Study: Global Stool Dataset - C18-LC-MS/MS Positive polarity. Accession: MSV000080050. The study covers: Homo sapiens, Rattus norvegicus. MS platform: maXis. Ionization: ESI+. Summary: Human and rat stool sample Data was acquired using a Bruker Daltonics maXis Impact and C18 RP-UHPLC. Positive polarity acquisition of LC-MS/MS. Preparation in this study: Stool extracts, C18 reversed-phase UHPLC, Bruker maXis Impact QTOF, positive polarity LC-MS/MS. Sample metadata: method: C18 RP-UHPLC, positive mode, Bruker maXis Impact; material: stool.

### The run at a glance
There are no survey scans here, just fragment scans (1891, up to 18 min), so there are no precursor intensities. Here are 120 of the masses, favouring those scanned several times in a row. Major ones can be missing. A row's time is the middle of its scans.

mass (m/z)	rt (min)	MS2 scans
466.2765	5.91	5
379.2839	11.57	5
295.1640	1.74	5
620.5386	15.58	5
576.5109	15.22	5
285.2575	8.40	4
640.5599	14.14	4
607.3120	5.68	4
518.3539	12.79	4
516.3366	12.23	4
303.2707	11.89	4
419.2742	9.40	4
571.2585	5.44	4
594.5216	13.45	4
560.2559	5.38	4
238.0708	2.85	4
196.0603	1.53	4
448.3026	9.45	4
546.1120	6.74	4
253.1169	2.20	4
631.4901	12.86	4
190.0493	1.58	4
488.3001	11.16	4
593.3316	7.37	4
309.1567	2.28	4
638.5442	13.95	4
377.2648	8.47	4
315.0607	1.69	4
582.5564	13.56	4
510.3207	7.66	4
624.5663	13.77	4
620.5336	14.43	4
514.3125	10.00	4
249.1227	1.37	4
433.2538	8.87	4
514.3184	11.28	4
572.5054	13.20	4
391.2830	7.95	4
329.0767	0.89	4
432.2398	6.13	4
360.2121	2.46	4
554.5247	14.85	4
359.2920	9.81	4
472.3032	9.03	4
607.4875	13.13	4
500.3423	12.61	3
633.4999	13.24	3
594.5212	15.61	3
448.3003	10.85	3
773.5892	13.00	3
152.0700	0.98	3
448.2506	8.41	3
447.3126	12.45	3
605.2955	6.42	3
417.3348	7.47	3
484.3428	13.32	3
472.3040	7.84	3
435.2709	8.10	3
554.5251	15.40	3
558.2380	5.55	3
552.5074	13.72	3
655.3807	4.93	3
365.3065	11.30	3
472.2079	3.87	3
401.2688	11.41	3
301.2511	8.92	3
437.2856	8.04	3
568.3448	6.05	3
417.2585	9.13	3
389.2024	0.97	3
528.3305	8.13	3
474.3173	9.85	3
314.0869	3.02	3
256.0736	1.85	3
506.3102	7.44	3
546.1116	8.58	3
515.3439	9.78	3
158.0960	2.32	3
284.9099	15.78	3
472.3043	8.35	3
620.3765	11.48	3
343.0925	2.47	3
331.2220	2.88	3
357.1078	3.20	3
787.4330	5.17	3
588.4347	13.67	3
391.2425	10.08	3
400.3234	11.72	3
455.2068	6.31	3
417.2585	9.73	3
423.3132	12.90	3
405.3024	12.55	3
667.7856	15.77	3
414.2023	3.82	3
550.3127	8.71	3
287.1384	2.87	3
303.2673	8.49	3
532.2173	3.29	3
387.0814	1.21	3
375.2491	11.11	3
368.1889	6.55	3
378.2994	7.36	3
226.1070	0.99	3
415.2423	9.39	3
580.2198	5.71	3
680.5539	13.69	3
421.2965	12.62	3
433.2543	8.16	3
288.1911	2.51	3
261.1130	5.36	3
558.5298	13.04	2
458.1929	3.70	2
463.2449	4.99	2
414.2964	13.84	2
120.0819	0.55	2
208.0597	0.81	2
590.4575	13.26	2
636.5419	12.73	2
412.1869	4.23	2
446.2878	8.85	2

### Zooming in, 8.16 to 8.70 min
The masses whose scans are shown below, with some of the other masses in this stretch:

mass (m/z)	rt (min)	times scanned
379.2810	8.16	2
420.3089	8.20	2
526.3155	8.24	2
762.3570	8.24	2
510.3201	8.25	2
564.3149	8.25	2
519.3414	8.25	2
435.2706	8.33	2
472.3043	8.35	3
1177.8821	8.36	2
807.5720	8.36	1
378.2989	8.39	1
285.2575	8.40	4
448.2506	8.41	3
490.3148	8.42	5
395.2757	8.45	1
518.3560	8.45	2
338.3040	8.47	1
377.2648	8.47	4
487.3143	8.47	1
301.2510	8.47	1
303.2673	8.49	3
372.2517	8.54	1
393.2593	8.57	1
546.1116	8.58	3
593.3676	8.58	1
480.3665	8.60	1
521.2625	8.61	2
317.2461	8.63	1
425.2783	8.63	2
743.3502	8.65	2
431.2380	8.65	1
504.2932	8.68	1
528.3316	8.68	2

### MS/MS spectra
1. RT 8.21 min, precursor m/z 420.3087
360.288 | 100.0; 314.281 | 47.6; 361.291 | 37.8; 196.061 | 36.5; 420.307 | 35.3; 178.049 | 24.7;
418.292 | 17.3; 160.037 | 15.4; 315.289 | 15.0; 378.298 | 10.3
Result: Ion formula probably C25H42NO4+.
Assigned peaks:
m/z 420.307 C25H42NO4+ (precursor)
m/z 378.298 C23H40NO3+ (C2H2O lost)
m/z 360.288 C23H38NO2+ (C2H4O2 lost)
m/z 315.289 C19H39O3+
m/z 196.061 C9H10NO4+
m/z 178.049 C9H8NO3+

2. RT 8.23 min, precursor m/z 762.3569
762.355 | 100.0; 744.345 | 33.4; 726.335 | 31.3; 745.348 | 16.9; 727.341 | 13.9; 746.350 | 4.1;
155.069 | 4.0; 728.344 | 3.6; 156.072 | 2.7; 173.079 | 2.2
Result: Mass differences fit H2O to 744.345, 2 H2O to 726.335. No formula scored well. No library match.

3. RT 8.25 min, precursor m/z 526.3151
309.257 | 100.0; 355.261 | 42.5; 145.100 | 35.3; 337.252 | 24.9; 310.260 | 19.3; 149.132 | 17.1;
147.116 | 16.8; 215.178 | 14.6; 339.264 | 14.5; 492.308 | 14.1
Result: Fragments with one fitting formula: 149.132 C11H17+, 147.116 C11H15+, 145.100 C11H13+. No formula scored well. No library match. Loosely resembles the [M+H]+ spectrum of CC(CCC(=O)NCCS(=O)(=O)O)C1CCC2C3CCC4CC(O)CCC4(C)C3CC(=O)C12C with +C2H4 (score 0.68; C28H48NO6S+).

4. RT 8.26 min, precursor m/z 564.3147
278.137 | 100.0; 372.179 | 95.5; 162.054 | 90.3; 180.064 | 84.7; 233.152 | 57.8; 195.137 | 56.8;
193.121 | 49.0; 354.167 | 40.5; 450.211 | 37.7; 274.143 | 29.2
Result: Tentative formulas, best first: C30H46NO9+, score 0.82. The first would be C30H45NO9 as [M+H]+. If C30H46NO9+: assigned product ions: 450.211 C23H32NO8+, 372.179 C21H26NO5+, 278.137 C15H20NO4+, 274.143 C16H20NO3+, 233.152 C15H21O2+, 195.137 C12H19O2+, 193.121 C12H17O2+, 180.064 C9H10NO3+, 162.054 C9H8NO2+. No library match.

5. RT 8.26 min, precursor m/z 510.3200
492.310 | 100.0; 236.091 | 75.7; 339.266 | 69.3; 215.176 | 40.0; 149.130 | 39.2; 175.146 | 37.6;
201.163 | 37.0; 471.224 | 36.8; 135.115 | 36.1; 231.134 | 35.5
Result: Ion formula probably C31H44NO5+.
Possible structures for C31H45NO6 [M+H-H2O]+ (probability):
CC(CCC(=O)Nc1ccc(O)c(C(=O)O)c1)C1CCC2C3CCC4CC(O)CCC4(C)C3CC(O)C12C (in silico): 20%
other: 80%
Assigned peaks:
m/z 492.310 C31H42NO4+ (H2O lost)
m/z 339.266 C24H35O+
m/z 236.091 C12H14NO4+
m/z 201.163 C15H21+
m/z 135.115 C10H15+

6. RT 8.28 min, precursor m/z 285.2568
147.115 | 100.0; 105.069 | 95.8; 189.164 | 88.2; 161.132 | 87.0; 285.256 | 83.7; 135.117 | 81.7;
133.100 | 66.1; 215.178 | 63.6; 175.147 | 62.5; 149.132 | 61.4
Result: The ion is C21H33+.
Assigned peaks:
m/z 285.256 C21H33+ (precursor)
m/z 215.178 C16H23+ (C5H10 lost)
m/z 189.164 C14H21+ (C7H12 lost)
m/z 175.147 C13H19+
m/z 161.132 C12H17+
m/z 149.132 C11H17+
m/z 135.117 C10H15+
m/z 133.100 C10H13+
m/z 105.069 C8H9+

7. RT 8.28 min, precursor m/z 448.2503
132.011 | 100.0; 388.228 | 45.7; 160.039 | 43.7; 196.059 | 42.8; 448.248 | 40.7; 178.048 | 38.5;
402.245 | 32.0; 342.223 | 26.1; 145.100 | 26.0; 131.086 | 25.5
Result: Mass differences fit CH2O2 to 402.245, C2H4O2 to 388.228. Fragments with one fitting formula: 145.100 C11H13+, 131.086 C10H11+. No formula scored well. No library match.

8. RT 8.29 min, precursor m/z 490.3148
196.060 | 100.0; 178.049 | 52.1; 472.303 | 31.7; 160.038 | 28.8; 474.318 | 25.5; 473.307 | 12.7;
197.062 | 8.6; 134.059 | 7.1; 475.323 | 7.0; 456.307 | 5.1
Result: Ion formula probably C28H44NO6+. This ion alone may not settle the call.
Assigned peaks:
m/z 472.303 C28H42NO5+ (H2O lost)
m/z 196.060 C9H10NO4+
m/z 178.049 C9H8NO3+
m/z 160.038 C9H6NO2+
m/z 134.059 C8H8NO+

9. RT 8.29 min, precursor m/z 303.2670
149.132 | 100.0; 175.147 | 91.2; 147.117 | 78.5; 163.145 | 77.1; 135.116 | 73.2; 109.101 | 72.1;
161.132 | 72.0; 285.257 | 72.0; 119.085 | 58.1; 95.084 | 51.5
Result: The ion is C21H35O+.
Possible structures (probability):
pregnanediol, CC(O)C1CCC2C3CCC4CC(O)CCC4(C)C3CCC12C as [M+H-H2O]+: 11%
5alpha-Pregnan-20-one, CC(=O)C1CCC2C3CCC4CCCCC4(C)C3CCC12C as [M+H]+: 8%
CC12CCCCC1=CCC1C2CCC2(C)C(CCO)CCC12 as [M+H]+: 6%
3beta-Hydroxypregn-5-ene, CCC1CCC2C3CC=C4CC(O)CCC4(C)C3CCC12C as [M+H]+: 4%
other: 71%
Assigned peaks:
m/z 285.257 C21H33+ (H2O lost)
m/z 175.147 C13H19+
m/z 161.132 C12H17+
m/z 149.132 C11H17+
m/z 147.117 C11H15+
m/z 135.116 C10H15+
m/z 119.085 C9H11+
m/z 109.101 C8H13+

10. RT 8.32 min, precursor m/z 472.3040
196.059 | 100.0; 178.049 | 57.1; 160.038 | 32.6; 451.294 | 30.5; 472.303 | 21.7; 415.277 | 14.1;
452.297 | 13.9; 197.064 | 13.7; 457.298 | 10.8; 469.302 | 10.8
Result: Ion formula probably C28H42NO5+. A better scan would help confirm this.
Assigned peaks:
m/z 472.303 C28H42NO5+ (precursor)
m/z 196.059 C9H10NO4+
m/z 178.049 C9H8NO3+
m/z 160.038 C9H6NO2+

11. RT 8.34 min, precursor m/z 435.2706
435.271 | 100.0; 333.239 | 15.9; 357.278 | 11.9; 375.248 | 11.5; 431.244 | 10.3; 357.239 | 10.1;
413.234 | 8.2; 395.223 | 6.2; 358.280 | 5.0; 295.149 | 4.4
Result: Mass differences fit C2H4O2 to 375.248. No formula scored well. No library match.

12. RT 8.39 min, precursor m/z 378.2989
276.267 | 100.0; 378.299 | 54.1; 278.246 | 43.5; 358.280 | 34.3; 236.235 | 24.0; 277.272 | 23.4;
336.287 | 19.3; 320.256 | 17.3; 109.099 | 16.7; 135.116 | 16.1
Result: The ion is C23H40NO3+.
Assigned peaks:
m/z 378.299 C23H40NO3+ (precursor)
m/z 336.287 C21H38NO2+ (C2H2O lost)
m/z 320.256 C20H34NO2+ (C3H6O lost)
m/z 278.246 C18H32NO+
m/z 276.267 C19H34N+
m/z 236.235 C16H30N+
m/z 135.116 C10H15+

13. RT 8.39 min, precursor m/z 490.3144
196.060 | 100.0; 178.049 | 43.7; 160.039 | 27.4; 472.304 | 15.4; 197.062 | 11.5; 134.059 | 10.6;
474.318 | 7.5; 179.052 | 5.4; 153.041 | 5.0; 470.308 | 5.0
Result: Ion formula probably C28H44NO6+. This ion alone may not settle the call.
Assigned peaks:
m/z 472.304 C28H42NO5+ (H2O lost)
m/z 196.060 C9H10NO4+
m/z 178.049 C9H8NO3+
m/z 160.039 C9H6NO2+
m/z 134.059 C8H8NO+

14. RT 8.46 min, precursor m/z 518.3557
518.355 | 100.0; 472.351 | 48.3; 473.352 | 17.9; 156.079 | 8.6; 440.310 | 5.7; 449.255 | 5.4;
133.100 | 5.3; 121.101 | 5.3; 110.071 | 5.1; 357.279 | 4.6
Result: Mass differences fit CH2O2 to 472.351, C6H6 to 440.310. Fragments with one fitting formula: 133.100 C10H13+, 121.101 C9H13+. No formula scored well. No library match.

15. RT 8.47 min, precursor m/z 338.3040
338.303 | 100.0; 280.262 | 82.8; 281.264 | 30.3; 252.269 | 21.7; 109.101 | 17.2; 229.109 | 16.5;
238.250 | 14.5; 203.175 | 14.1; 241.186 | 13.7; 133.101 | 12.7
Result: Ion formula probably C21H40NO2+.

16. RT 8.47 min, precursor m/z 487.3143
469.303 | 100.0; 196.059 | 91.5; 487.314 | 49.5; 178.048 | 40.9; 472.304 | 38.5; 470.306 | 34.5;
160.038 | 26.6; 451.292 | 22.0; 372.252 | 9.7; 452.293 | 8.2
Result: Mass differences fit H2O to 469.303, 2 H2O to 451.292. Tentative formulas, best first: C28H43N2O5+, score 0.89. The first would be C28H42N2O5 as [M+H]+. If C28H43N2O5+: assigned product ions: 469.303 C28H41N2O4+, 451.292 C28H39N2O3+, 372.252 C23H34NO3+, 196.059 C9H10NO4+, 178.048 C9H8NO3+, 160.038 C9H6NO2+. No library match.

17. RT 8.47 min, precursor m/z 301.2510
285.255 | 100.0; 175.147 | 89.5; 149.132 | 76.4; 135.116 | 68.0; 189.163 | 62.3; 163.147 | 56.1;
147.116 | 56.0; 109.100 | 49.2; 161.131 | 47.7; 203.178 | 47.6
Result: Formula only (level 4): ion C21H33O+; adduct uncertain.
Assigned peaks:
m/z 203.178 C15H23+ (C6H10O lost)
m/z 189.163 C14H21+
m/z 175.147 C13H19+
m/z 163.147 C12H19+
m/z 161.131 C12H17+
m/z 149.132 C11H17+
m/z 147.116 C11H15+
m/z 135.116 C10H15+
m/z 109.100 C8H13+

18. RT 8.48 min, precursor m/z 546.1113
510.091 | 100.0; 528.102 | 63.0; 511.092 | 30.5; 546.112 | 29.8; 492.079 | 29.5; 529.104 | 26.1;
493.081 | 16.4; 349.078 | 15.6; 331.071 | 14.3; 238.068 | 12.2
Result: Likely formula C27H19N3O10 ([M+H]+, ion C27H20N3O10+).
Assigned peaks:
m/z 546.112 C27H20N3O10+ (precursor)
m/z 528.102 C27H18N3O9+ (H2O lost)
m/z 510.091 C27H16N3O8+ (2 H2O lost)
m/z 492.079 C27H14N3O7+ (3 H2O lost)
m/z 331.071 C19H11N2O4+

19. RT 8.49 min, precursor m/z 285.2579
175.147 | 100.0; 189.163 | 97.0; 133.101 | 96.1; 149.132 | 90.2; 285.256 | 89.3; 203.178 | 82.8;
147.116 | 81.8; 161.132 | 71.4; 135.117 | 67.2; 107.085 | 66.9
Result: Likely pregnanediol, CC(O)C1CCC2C3CCC4CC(O)CCC4(C)C3CCC12C or a close isomer (C21H36O2, [M+H-2H2O]+).
Possible structures for C21H36O2 [M+H-2H2O]+ (probability):
pregnanediol, CC(O)C1CCC2C3CCC4CC(O)CCC4(C)C3CCC12C: 39%
other: 61%
Assigned peaks:
m/z 285.256 C21H33+ (precursor)
m/z 203.178 C15H23+ (C6H10 lost)
m/z 189.163 C14H21+ (C7H12 lost)
m/z 175.147 C13H19+
m/z 161.132 C12H17+
m/z 149.132 C11H17+
m/z 147.116 C11H15+
m/z 135.117 C10H15+
m/z 133.101 C10H13+
m/z 107.085 C8H11+

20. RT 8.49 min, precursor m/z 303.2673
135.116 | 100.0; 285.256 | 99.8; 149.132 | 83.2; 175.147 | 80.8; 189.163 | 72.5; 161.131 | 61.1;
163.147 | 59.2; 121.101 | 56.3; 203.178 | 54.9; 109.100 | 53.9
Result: The ion is C21H35O+.
Possible structures (probability):
pregnanediol, CC(O)C1CCC2C3CCC4CC(O)CCC4(C)C3CCC12C as [M+H-H2O]+: 11%
5alpha-Pregnan-20-one, CC(=O)C1CCC2C3CCC4CCCCC4(C)C3CCC12C as [M+H]+: 8%
CC12CCCCC1=CCC1C2CCC2(C)C(CCO)CCC12 as [M+H]+: 6%
3beta-Hydroxypregn-5-ene, CCC1CCC2C3CC=C4CC(O)CCC4(C)C3CCC12C as [M+H]+: 4%
other: 71%
Assigned peaks:
m/z 285.256 C21H33+ (H2O lost)
m/z 203.178 C15H23+
m/z 189.163 C14H21+
m/z 175.147 C13H19+
m/z 163.147 C12H19+
m/z 161.131 C12H17+
m/z 149.132 C11H17+
m/z 135.116 C10H15+
m/z 121.101 C9H13+
m/z 109.100 C8H13+

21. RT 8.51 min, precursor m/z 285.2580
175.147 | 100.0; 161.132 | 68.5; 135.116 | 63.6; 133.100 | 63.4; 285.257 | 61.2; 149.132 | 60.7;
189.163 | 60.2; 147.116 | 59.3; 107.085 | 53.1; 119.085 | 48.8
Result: Likely pregnanediol, CC(O)C1CCC2C3CCC4CC(O)CCC4(C)C3CCC12C or a close isomer (C21H36O2, [M+H-2H2O]+).
Possible structures for C21H36O2 [M+H-2H2O]+ (probability):
pregnanediol, CC(O)C1CCC2C3CCC4CC(O)CCC4(C)C3CCC12C: 39%
other: 61%
Assigned peaks:
m/z 285.257 C21H33+ (precursor)
m/z 189.163 C14H21+ (C7H12 lost)
m/z 175.147 C13H19+
m/z 161.132 C12H17+
m/z 149.132 C11H17+
m/z 147.116 C11H15+
m/z 135.116 C10H15+
m/z 133.100 C10H13+
m/z 119.085 C9H11+
m/z 107.085 C8H11+

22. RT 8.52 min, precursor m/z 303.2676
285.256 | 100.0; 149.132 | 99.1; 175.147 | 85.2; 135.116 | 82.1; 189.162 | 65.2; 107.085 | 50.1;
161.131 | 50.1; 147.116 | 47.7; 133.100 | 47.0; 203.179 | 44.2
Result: The ion is C21H35O+.
Possible structures (probability):
pregnanediol, CC(O)C1CCC2C3CCC4CC(O)CCC4(C)C3CCC12C as [M+H-H2O]+: 11%
5alpha-Pregnan-20-one, CC(=O)C1CCC2C3CCC4CCCCC4(C)C3CCC12C as [M+H]+: 8%
CC12CCCCC1=CCC1C2CCC2(C)C(CCO)CCC12 as [M+H]+: 6%
3beta-Hydroxypregn-5-ene, CCC1CCC2C3CC=C4CC(O)CCC4(C)C3CCC12C as [M+H]+: 4%
other: 71%
Assigned peaks:
m/z 285.256 C21H33+ (H2O lost)
m/z 203.179 C15H23+
m/z 189.162 C14H21+
m/z 175.147 C13H19+
m/z 161.131 C12H17+
m/z 149.132 C11H17+
m/z 147.116 C11H15+
m/z 135.116 C10H15+
m/z 133.100 C10H13+
m/z 107.085 C8H11+

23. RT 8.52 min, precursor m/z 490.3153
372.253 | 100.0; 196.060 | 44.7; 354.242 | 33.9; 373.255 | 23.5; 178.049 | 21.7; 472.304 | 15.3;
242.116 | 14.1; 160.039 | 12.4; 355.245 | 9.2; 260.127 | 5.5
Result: Likely formula C28H43NO6 ([M+H]+, ion C28H44NO6+).
Assigned peaks:
m/z 472.304 C28H42NO5+ (H2O lost)
m/z 372.253 C23H34NO3+
m/z 354.242 C23H32NO2+
m/z 260.127 C15H18NO3+
m/z 242.116 C15H16NO2+
m/z 196.060 C9H10NO4+
m/z 178.049 C9H8NO3+
m/z 160.039 C9H6NO2+

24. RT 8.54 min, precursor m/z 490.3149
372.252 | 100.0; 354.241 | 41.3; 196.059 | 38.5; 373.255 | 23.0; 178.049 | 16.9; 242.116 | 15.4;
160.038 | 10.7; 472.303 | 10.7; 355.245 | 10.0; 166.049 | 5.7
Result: Likely formula C28H43NO6 ([M+H]+, ion C28H44NO6+).
Assigned peaks:
m/z 472.303 C28H42NO5+ (H2O lost)
m/z 372.252 C23H34NO3+
m/z 354.241 C23H32NO2+
m/z 242.116 C15H16NO2+
m/z 196.059 C9H10NO4+
m/z 178.049 C9H8NO3+
m/z 166.049 C8H8NO3+
m/z 160.038 C9H6NO2+

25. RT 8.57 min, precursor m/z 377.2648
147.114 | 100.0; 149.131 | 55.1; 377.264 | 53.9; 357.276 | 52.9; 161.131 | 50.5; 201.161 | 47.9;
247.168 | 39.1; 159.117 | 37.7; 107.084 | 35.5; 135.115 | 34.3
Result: Ion formula probably C23H37O4+.

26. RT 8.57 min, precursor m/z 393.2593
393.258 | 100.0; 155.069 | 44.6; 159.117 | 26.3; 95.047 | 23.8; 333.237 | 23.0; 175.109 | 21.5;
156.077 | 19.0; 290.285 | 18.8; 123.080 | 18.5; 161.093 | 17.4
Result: Mass differences fit C2H4O2 to 333.237. Fragments with one fitting formula: 159.117 C12H15+. No formula scored well. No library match.

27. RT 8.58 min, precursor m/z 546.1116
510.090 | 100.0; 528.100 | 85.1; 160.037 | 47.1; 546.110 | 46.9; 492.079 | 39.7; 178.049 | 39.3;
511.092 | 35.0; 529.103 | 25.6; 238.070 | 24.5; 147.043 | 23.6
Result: Likely formula C27H19N3O10 ([M+H]+, ion C27H20N3O10+). A better scan would help confirm this.
Possible structures for C27H19N3O10 [M+H]+ (probability):
O=C(O)c1cc(N=C2C=C(Nc3ccc(O)c(C(=O)O)c3)C(=Nc3ccc(O)c(C(=O)O)c3)C=C2O)ccc1O: 13%
other: 87%
Assigned peaks:
m/z 546.110 C27H20N3O10+ (precursor)
m/z 528.100 C27H18N3O9+ (H2O lost)
m/z 510.090 C27H16N3O8+ (2 H2O lost)
m/z 492.079 C27H14N3O7+ (3 H2O lost)
m/z 238.070 C11H12NO5+
m/z 178.049 C9H8NO3+
m/z 147.043 C9H7O2+

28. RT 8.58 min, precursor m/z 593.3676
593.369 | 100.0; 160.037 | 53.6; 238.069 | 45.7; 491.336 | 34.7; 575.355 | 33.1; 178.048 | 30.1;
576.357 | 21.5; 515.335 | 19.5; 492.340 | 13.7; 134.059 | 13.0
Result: Mass differences fit H2O to 575.355. Tentative formulas, best first: C34H49N4O5+, score 0.18. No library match.

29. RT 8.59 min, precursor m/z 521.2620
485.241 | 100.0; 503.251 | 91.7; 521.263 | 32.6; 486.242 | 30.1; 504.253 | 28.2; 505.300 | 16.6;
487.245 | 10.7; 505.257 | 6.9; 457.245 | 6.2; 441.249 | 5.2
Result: Mass differences fit H2O to 503.251, 2 H2O to 485.241. No formula scored well. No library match.

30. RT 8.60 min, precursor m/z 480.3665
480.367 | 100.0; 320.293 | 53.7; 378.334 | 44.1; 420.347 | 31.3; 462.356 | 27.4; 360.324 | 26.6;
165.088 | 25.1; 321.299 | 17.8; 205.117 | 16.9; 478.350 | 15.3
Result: Mass differences fit H2O to 462.356, C2H4O2 to 420.347. No formula scored well. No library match.

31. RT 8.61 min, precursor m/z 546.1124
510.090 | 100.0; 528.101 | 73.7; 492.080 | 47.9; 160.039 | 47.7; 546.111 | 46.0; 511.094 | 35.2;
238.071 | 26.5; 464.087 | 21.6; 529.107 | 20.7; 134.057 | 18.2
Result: Ion formula probably C27H20N3O10+.
Possible structures for C27H19N3O10 [M+H]+ (probability):
O=C(O)c1cc(N=C2C=C(Nc3ccc(O)c(C(=O)O)c3)C(=Nc3ccc(O)c(C(=O)O)c3)C=C2O)ccc1O: 14%
other: 86%
Assigned peaks:
m/z 546.111 C27H20N3O10+ (precursor)
m/z 528.101 C27H18N3O9+ (H2O lost)
m/z 510.090 C27H16N3O8+ (2 H2O lost)
m/z 492.080 C27H14N3O7+ (3 H2O lost)
m/z 464.087 C26H14N3O6+
m/z 238.071 C11H12NO5+
m/z 160.039 C9H6NO2+

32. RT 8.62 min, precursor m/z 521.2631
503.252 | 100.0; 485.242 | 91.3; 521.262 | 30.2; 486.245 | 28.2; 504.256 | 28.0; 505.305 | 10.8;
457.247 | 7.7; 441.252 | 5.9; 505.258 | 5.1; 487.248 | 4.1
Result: Ion formula probably C30H37N2O6+.
Possible structures for C30H36N2O6 [M+H]+ (probability):
Cc1cc(-c2ccc(NC(=O)C3CCCCC3C(=O)O)c(C)c2)ccc1NC(=O)C1CCCCC1C(=O)O: 12%
O=C(O)CC1(CC(=O)Nc2ccc(-c3ccc(NC(=O)CC4(CC(=O)O)CCCC4)cc3)cc2)CCCC1: 4%
other: 84%
Assigned peaks:
m/z 521.262 C30H37N2O6+ (precursor)
m/z 503.252 C30H35N2O5+ (H2O lost)
m/z 485.242 C30H33N2O4+ (2 H2O lost)
m/z 457.247 C29H33N2O3+ (CH2O2 + H2O lost)
m/z 441.252 C29H33N2O2+ (CH4O4 lost)

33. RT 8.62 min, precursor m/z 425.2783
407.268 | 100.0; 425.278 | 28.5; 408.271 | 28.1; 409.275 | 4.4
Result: Likely formula C26H36N2O3 ([M+H]+, ion C26H37N2O3+).
Assigned peaks:
m/z 425.278 C26H37N2O3+ (precursor)
m/z 407.268 C26H35N2O2+ (H2O lost)

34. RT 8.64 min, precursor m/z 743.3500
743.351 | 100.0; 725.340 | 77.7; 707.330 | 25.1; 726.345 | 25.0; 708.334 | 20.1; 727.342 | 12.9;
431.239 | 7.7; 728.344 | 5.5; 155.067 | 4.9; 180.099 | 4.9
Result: Best formula C40H49F3N2O8 as [M+H]+; not identified further.
Assigned peaks:
m/z 743.351 C40H50F3N2O8+ (precursor)
m/z 725.340 C40H48F3N2O7+ (H2O lost)
m/z 708.334 C40H48F2NO8+ (H2FN lost)
m/z 707.330 C40H46F3N2O6+ (2 H2O lost)
m/z 180.099 C8H13F3N+

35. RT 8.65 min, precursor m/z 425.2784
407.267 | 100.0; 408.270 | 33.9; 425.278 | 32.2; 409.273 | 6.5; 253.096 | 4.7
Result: Ion formula probably C26H37N2O3+.
Assigned peaks:
m/z 425.278 C26H37N2O3+ (precursor)
m/z 407.267 C26H35N2O2+ (H2O lost)
m/z 253.096 C15H13N2O2+

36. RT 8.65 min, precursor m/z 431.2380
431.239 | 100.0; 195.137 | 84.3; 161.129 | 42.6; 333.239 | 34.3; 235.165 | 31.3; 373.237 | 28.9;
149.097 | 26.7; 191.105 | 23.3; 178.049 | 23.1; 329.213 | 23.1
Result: No formula scored well. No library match.

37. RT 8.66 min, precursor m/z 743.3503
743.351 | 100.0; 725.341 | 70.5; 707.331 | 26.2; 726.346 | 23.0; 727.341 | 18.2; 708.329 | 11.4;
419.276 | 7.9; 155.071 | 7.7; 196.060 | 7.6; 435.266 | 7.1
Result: Mass differences fit H2O to 725.341, 2 H2O to 707.331. Tentative formulas, best first: C40H50F3N2O8+, score 0.65; C42H51N2O10+, score 0.35. The first would be C40H49F3N2O8 as [M+H]+. If C40H50F3N2O8+: fragments: 725.341 C40H48F3N2O7+, 708.329 C40H48F2NO8+, 707.331 C40H46F3N2O6+. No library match.

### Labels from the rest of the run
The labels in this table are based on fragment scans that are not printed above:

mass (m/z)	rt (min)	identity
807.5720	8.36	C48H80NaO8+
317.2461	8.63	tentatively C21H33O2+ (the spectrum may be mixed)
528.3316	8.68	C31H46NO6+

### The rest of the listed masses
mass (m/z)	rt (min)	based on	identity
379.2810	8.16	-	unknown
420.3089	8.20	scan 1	tentatively C25H42NO4+
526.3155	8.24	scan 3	unknown
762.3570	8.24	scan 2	unknown
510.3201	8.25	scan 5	tentatively C31H44NO5+
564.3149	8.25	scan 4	unknown
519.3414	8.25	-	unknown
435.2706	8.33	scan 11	unknown
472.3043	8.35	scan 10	tentatively C28H42NO5+
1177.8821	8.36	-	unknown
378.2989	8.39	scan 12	C23H40NO3+
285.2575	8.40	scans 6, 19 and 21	likely pregnanediol or an isomer, C21H36O2 [M+H-2H2O]+
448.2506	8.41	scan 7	unknown
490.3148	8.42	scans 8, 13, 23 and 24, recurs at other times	probably C28H43NO6 [M+H]+ (perhaps background, or a peak's tail)
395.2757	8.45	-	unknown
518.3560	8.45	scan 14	unknown
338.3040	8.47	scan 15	tentatively C21H40NO2+
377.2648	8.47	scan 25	tentatively C23H37O4+
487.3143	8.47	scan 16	unknown
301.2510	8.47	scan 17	C21H33O+
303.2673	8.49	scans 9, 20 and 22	C21H35O+
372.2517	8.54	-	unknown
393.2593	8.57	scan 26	unknown
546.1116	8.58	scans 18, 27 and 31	probably C27H19N3O10 [M+H]+
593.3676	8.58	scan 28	unknown
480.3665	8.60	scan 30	unknown
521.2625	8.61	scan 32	tentatively C30H37N2O6+
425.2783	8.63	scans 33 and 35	probably C26H36N2O3 [M+H]+
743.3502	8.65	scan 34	probably C40H49F3N2O8 [M+H]+
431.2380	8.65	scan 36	unknown
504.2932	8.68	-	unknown